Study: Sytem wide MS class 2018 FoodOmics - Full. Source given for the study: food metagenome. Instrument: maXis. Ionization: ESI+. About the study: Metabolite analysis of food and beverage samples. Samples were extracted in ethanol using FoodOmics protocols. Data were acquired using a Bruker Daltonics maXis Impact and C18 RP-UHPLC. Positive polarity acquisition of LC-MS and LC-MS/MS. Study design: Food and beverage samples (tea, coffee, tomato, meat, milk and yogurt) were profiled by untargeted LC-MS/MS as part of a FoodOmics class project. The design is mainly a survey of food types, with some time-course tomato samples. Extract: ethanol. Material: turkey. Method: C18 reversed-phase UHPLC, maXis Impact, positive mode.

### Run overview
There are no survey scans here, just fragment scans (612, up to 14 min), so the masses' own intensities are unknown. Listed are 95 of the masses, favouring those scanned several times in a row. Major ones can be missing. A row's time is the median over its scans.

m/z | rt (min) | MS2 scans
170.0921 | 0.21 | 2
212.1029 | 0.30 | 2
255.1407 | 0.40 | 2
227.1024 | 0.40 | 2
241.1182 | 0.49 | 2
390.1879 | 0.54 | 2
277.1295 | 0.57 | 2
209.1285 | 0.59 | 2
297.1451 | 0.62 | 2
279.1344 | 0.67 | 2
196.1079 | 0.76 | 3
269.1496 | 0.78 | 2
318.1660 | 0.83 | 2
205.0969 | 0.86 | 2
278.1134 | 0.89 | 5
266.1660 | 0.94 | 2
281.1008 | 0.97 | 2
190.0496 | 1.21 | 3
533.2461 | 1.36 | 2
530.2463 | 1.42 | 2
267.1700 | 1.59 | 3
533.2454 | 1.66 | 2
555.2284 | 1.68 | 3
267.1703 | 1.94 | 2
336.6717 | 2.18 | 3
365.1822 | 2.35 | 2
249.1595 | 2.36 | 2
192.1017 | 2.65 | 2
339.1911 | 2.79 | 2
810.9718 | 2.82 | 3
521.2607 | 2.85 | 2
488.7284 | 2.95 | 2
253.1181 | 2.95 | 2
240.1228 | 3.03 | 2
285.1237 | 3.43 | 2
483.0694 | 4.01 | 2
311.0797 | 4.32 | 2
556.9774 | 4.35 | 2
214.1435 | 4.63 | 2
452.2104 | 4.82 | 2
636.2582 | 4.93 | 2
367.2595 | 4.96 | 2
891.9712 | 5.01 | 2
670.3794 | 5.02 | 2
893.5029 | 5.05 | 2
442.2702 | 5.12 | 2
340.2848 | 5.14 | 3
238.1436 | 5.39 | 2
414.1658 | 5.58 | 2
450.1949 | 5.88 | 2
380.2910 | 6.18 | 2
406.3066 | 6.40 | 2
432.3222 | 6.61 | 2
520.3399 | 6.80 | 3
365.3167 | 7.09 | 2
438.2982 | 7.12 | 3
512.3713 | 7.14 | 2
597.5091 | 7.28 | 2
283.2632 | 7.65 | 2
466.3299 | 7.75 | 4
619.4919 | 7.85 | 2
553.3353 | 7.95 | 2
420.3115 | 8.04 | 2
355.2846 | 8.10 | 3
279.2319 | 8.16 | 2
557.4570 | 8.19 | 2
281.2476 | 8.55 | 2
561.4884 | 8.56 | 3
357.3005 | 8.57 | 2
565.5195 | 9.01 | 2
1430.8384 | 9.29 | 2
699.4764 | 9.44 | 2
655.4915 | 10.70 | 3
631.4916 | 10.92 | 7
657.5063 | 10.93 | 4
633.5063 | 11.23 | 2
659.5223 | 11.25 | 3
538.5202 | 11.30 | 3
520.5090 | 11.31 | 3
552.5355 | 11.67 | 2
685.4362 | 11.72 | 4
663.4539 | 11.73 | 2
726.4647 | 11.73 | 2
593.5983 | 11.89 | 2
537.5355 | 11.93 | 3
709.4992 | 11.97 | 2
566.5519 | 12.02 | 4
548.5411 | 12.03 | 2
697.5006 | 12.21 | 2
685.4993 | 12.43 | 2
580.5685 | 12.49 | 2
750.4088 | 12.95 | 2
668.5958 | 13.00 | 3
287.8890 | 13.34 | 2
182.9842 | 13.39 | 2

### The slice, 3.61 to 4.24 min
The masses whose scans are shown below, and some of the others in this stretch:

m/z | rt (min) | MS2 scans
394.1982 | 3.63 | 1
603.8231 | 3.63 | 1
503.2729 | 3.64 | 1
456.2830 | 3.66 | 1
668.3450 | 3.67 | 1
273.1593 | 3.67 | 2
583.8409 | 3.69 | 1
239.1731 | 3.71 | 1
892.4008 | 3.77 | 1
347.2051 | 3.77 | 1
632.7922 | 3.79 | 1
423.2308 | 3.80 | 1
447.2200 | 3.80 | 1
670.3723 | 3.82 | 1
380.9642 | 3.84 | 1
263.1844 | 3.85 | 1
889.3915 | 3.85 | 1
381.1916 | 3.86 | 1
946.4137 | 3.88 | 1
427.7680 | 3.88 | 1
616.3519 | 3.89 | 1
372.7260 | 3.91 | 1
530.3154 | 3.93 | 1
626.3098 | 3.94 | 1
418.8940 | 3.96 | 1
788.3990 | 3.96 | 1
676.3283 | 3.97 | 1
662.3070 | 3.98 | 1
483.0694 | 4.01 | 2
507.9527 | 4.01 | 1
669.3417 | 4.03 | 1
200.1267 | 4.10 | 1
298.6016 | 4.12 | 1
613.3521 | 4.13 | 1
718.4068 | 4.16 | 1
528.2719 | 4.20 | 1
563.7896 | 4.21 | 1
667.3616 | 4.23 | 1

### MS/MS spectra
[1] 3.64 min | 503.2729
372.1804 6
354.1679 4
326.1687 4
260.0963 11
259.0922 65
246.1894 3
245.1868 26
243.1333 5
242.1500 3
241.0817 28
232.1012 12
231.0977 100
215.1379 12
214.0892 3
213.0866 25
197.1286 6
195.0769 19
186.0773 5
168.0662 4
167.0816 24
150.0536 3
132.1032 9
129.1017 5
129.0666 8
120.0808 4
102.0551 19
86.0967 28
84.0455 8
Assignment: C22H39N4O9+; most likely C22H38N4O9 as [M+H]+. No structure assigned. (p = 0.99).
Assigned peaks:
372.1804: C21H26NO5+
259.0922: C10H15N2O6+
243.1333: C11H19N2O4+
241.0817: C10H13N2O5+
231.0977: C9H15N2O5+
215.1379: C10H19N2O3+
213.0866: C9H13N2O4+
197.1286: C10H17N2O2+
195.0769: C9H11N2O3+
167.0816: C8H11N2O2+
129.1017: C6H13N2O+
120.0808: C8H10N+
102.0551: C4H8NO2+
86.0967: C5H12N+

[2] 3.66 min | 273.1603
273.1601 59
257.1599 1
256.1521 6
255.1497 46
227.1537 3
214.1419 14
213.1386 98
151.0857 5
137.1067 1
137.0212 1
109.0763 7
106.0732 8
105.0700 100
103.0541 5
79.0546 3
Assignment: C16H21N2O2+; most likely C16H20N2O2 as [M+H]+. No structure assigned. (p = 0.99).
Assigned peaks:
273.1601: precursor
213.1386: C14H17N2+ (loss of C2H4O2)
151.0857: C8H11N2O+
109.0763: C6H9N2+
105.0700: C8H9+
103.0541: C8H7+

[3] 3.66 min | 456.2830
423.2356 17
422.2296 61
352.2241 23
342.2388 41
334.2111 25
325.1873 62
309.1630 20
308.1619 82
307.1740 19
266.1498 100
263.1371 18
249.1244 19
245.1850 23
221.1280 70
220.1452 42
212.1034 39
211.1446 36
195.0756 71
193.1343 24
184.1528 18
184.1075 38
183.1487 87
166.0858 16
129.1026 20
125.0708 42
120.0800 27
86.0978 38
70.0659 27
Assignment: C21H38N5O6+; most likely C21H37N5O6 as [M+H]+. No structure assigned. (p = 0.99).
Possible structures for C21H37N5O6 [M+H]+ (probability):
6% CC(C)CC(NC(=O)C(CC(C)C)NC(=O)C1CCCN1C(=O)C(N)CC(N)=O)C(=O)O (in silico)
4% CCC(C)C(NC(=O)C(CC(C)C)NC(=O)C1CCCN1C(=O)C(N)CC(N)=O)C(=O)O (in silico)
3% CCC(C)C(NC(=O)C1CCCN1C(=O)C(N)CC(N)=O)C(=O)NC(CC(C)C)C(=O)O (in silico)
87% something else
Assigned peaks:
342.2388: C17H32N3O4+
334.2111: C18H28N3O3+
266.1498: C13H20N3O3+
263.1371: C12H17N5O2+•
249.1244: C16H15N3+•
245.1850: C12H25N2O3+
221.1280: C12H17N2O2+
220.1452: C14H20O2+•
212.1034: C9H14N3O3+
195.0756: C9H11N2O3+
184.1075: C8H14N3O2+
183.1487: C10H19N2O+
166.0858: C9H12NO2+
129.1026: C6H13N2O+
125.0708: C6H9N2O+
120.0800: C8H10N+
70.0659: C4H8N+

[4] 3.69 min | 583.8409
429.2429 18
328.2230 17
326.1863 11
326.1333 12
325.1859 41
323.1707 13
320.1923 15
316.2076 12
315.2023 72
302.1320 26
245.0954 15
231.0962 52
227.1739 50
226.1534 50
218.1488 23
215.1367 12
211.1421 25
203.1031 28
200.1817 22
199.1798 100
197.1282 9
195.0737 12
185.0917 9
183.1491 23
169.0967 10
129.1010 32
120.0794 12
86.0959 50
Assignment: Fragments with one fitting formula: 169.0967 C8H13N2O2+, 86.0959 C5H12N+. Formula: undetermined. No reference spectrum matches.

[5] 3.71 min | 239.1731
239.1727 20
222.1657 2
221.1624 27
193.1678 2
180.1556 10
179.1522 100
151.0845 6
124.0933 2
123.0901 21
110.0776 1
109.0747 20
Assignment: Losses from the precursor: H2O to 221.1624, C2H4O2 to 179.1522. Formula: undetermined. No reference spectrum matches.

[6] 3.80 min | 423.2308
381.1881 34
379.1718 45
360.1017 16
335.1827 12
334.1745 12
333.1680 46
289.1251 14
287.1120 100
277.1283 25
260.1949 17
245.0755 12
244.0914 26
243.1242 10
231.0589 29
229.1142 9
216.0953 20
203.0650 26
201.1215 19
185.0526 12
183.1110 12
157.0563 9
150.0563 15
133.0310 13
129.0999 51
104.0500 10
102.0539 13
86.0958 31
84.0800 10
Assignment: Fragments with one fitting formula: 86.0958 C5H12N+, 84.0800 C5H10N+. Formula: undetermined. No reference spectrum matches.

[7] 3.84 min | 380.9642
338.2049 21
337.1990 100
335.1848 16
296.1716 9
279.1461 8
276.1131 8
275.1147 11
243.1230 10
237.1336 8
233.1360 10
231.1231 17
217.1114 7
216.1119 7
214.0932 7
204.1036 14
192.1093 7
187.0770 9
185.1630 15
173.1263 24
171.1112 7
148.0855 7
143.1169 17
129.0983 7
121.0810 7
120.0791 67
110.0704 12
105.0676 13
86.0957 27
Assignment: Fragments with one fitting formula: 110.0704 C5H8N3+, 86.0957 C5H12N+. Formula: undetermined. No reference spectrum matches.

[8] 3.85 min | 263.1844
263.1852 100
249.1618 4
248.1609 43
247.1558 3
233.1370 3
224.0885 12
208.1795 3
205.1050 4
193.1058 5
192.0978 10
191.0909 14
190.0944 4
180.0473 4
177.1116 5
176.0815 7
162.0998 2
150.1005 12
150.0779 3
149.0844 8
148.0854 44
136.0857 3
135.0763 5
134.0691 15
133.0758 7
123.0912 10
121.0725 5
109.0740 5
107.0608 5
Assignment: Fragments with one fitting formula: 123.0912 C7H11N2+. Formula: undetermined. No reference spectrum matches.

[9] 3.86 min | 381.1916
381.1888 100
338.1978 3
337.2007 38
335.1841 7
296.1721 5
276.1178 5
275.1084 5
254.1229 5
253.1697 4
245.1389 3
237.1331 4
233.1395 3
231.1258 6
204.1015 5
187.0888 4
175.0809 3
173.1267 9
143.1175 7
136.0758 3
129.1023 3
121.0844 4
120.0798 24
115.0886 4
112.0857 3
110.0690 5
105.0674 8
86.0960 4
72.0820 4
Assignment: Losses from the precursor: CO2 to 337.2007, CH2O2 to 335.1841. Fragments with one fitting formula: 143.1175 C7H15N2O+, 136.0758 C8H10NO+, 129.1023 C6H13N2O+, 120.0798 C8H10N+, 86.0960 C5H12N+. Formula: undetermined. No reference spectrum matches.

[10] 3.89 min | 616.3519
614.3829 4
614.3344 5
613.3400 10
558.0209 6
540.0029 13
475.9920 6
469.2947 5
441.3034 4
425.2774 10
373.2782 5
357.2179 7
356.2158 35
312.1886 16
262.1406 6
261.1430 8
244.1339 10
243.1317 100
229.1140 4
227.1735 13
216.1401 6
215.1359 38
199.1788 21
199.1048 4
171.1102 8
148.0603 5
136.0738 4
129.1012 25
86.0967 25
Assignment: Ion formula probably C28H50N5O10+. (p = 0.69).
Assigned peaks:
425.2774: C26H37N2O3+
356.2158: C17H30N3O5+
261.1430: C11H21N2O5+
243.1317: C9H17N5O3+•
229.1140: C5H17N4O6+
148.0603: C5H10NO4+
129.1012: C6H13N2O+
86.0967: C5H12N+

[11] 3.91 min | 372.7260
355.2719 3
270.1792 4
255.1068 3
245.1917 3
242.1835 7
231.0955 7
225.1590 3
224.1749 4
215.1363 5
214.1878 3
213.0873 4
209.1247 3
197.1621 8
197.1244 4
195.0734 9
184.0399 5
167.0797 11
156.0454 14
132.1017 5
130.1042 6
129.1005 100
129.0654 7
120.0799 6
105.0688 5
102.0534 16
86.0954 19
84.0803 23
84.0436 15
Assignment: Fragments with one fitting formula: 129.0654 C5H9N2O2+, 120.0799 C8H10N+, 84.0803 C5H10N+, 84.0436 C4H6NO+. Formula: undetermined. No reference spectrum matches.

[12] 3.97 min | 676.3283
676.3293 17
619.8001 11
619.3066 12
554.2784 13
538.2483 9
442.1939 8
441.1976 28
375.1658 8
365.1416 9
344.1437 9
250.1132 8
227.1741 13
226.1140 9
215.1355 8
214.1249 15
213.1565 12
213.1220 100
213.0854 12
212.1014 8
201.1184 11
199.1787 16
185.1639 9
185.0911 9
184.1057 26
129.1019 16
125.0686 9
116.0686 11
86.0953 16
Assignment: Fragments with one fitting formula: 129.1019 C6H13N2O+. Formula: undetermined. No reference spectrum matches.

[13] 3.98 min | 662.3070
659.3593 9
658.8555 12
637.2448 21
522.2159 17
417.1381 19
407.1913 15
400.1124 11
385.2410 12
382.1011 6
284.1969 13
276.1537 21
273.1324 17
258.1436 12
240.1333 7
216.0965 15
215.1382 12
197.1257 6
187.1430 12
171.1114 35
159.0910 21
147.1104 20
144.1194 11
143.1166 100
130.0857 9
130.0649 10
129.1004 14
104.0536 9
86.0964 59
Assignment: Fragments with one fitting formula: 159.0910 C10H11N2+, 130.0857 C6H12NO2+, 130.0649 C9H8N+, 86.0964 C5H12N+. Formula: undetermined. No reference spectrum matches.

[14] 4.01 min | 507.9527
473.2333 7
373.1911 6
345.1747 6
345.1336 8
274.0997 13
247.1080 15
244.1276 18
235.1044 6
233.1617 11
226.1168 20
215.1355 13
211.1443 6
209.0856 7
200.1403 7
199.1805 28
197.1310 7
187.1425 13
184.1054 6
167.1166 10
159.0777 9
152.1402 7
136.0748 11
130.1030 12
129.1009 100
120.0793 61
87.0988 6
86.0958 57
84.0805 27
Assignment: Fragments with one fitting formula: 86.0958 C5H12N+, 84.0805 C5H10N+. Formula: undetermined. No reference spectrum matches.

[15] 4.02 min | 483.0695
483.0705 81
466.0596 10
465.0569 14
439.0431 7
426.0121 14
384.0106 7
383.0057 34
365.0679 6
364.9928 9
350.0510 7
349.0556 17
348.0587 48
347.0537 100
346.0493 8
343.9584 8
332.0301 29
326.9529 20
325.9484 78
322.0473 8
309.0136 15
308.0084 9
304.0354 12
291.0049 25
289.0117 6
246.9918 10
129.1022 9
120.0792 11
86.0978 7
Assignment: Losses from the precursor: H2O to 465.0569. Fragments with one fitting formula: 129.1022 C6H13N2O+. Formula: undetermined. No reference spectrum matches.

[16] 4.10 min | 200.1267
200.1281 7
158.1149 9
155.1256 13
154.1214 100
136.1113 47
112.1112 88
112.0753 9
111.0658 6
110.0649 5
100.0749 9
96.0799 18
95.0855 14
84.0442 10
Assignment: Losses from the precursor: CH2O2 to 154.1214, CH2O2 + H2O to 136.1113. Fragments with one fitting formula: 136.1113 C9H14N+, 112.1112 C7H14N+, 112.0753 C6H10NO+, 111.0658 C4H7N4+, 96.0799 C6H10N+, 95.0855 C7H11+, 84.0442 C4H6NO+. Formula: undetermined. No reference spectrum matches.

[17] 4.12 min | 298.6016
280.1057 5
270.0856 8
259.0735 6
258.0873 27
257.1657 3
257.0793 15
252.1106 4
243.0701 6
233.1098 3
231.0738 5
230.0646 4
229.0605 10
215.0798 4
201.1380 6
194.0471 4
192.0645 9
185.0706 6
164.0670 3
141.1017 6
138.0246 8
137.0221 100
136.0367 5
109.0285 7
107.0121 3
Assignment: Formula: undetermined. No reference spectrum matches.

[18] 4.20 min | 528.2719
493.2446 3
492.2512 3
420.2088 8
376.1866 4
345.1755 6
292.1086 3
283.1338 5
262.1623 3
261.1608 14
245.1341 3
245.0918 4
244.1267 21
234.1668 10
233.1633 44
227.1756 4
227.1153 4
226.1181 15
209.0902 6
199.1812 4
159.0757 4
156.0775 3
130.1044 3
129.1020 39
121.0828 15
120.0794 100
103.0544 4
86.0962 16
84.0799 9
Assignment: Fragments with one fitting formula: 129.1020 C6H13N2O+, 86.0962 C5H12N+. Formula: undetermined. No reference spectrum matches.

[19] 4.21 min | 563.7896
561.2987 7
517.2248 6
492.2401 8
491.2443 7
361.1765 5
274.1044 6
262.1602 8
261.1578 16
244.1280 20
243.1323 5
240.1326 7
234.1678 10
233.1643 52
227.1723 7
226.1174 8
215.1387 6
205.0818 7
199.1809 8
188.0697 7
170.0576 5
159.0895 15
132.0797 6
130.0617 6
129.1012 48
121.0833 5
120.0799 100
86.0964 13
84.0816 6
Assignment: Fragments with one fitting formula: 120.0799 C8H10N+, 86.0964 C5H12N+. Formula: undetermined. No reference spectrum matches.

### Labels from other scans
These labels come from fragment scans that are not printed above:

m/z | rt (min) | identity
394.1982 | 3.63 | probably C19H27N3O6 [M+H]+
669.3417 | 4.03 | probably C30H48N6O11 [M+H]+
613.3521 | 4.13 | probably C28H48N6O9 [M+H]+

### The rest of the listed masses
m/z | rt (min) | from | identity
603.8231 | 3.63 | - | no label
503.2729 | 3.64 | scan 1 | probably C22H38N4O9 [M+H]+
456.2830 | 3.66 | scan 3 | probably C21H37N5O6 [M+H]+
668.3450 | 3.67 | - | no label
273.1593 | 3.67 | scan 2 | probably C16H20N2O2 [M+H]+
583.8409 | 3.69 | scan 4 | no label
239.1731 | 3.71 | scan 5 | no label
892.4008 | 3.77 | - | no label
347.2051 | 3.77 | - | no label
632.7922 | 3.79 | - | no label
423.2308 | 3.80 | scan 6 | no label
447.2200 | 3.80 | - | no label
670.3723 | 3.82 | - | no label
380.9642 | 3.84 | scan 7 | no label
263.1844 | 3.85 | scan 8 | no label
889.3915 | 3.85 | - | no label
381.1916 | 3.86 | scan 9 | no label
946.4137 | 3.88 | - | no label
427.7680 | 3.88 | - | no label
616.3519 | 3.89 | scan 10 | tentatively C28H50N5O10+
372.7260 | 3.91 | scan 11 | no label
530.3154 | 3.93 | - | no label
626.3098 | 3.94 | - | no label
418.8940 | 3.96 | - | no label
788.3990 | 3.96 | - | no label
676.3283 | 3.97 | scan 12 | no label
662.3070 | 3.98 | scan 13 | no label
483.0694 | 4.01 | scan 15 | no label
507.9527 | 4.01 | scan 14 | no label
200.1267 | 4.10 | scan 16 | no label
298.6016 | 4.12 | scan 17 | no label
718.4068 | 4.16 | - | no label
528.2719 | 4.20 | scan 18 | no label
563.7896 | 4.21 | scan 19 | no label
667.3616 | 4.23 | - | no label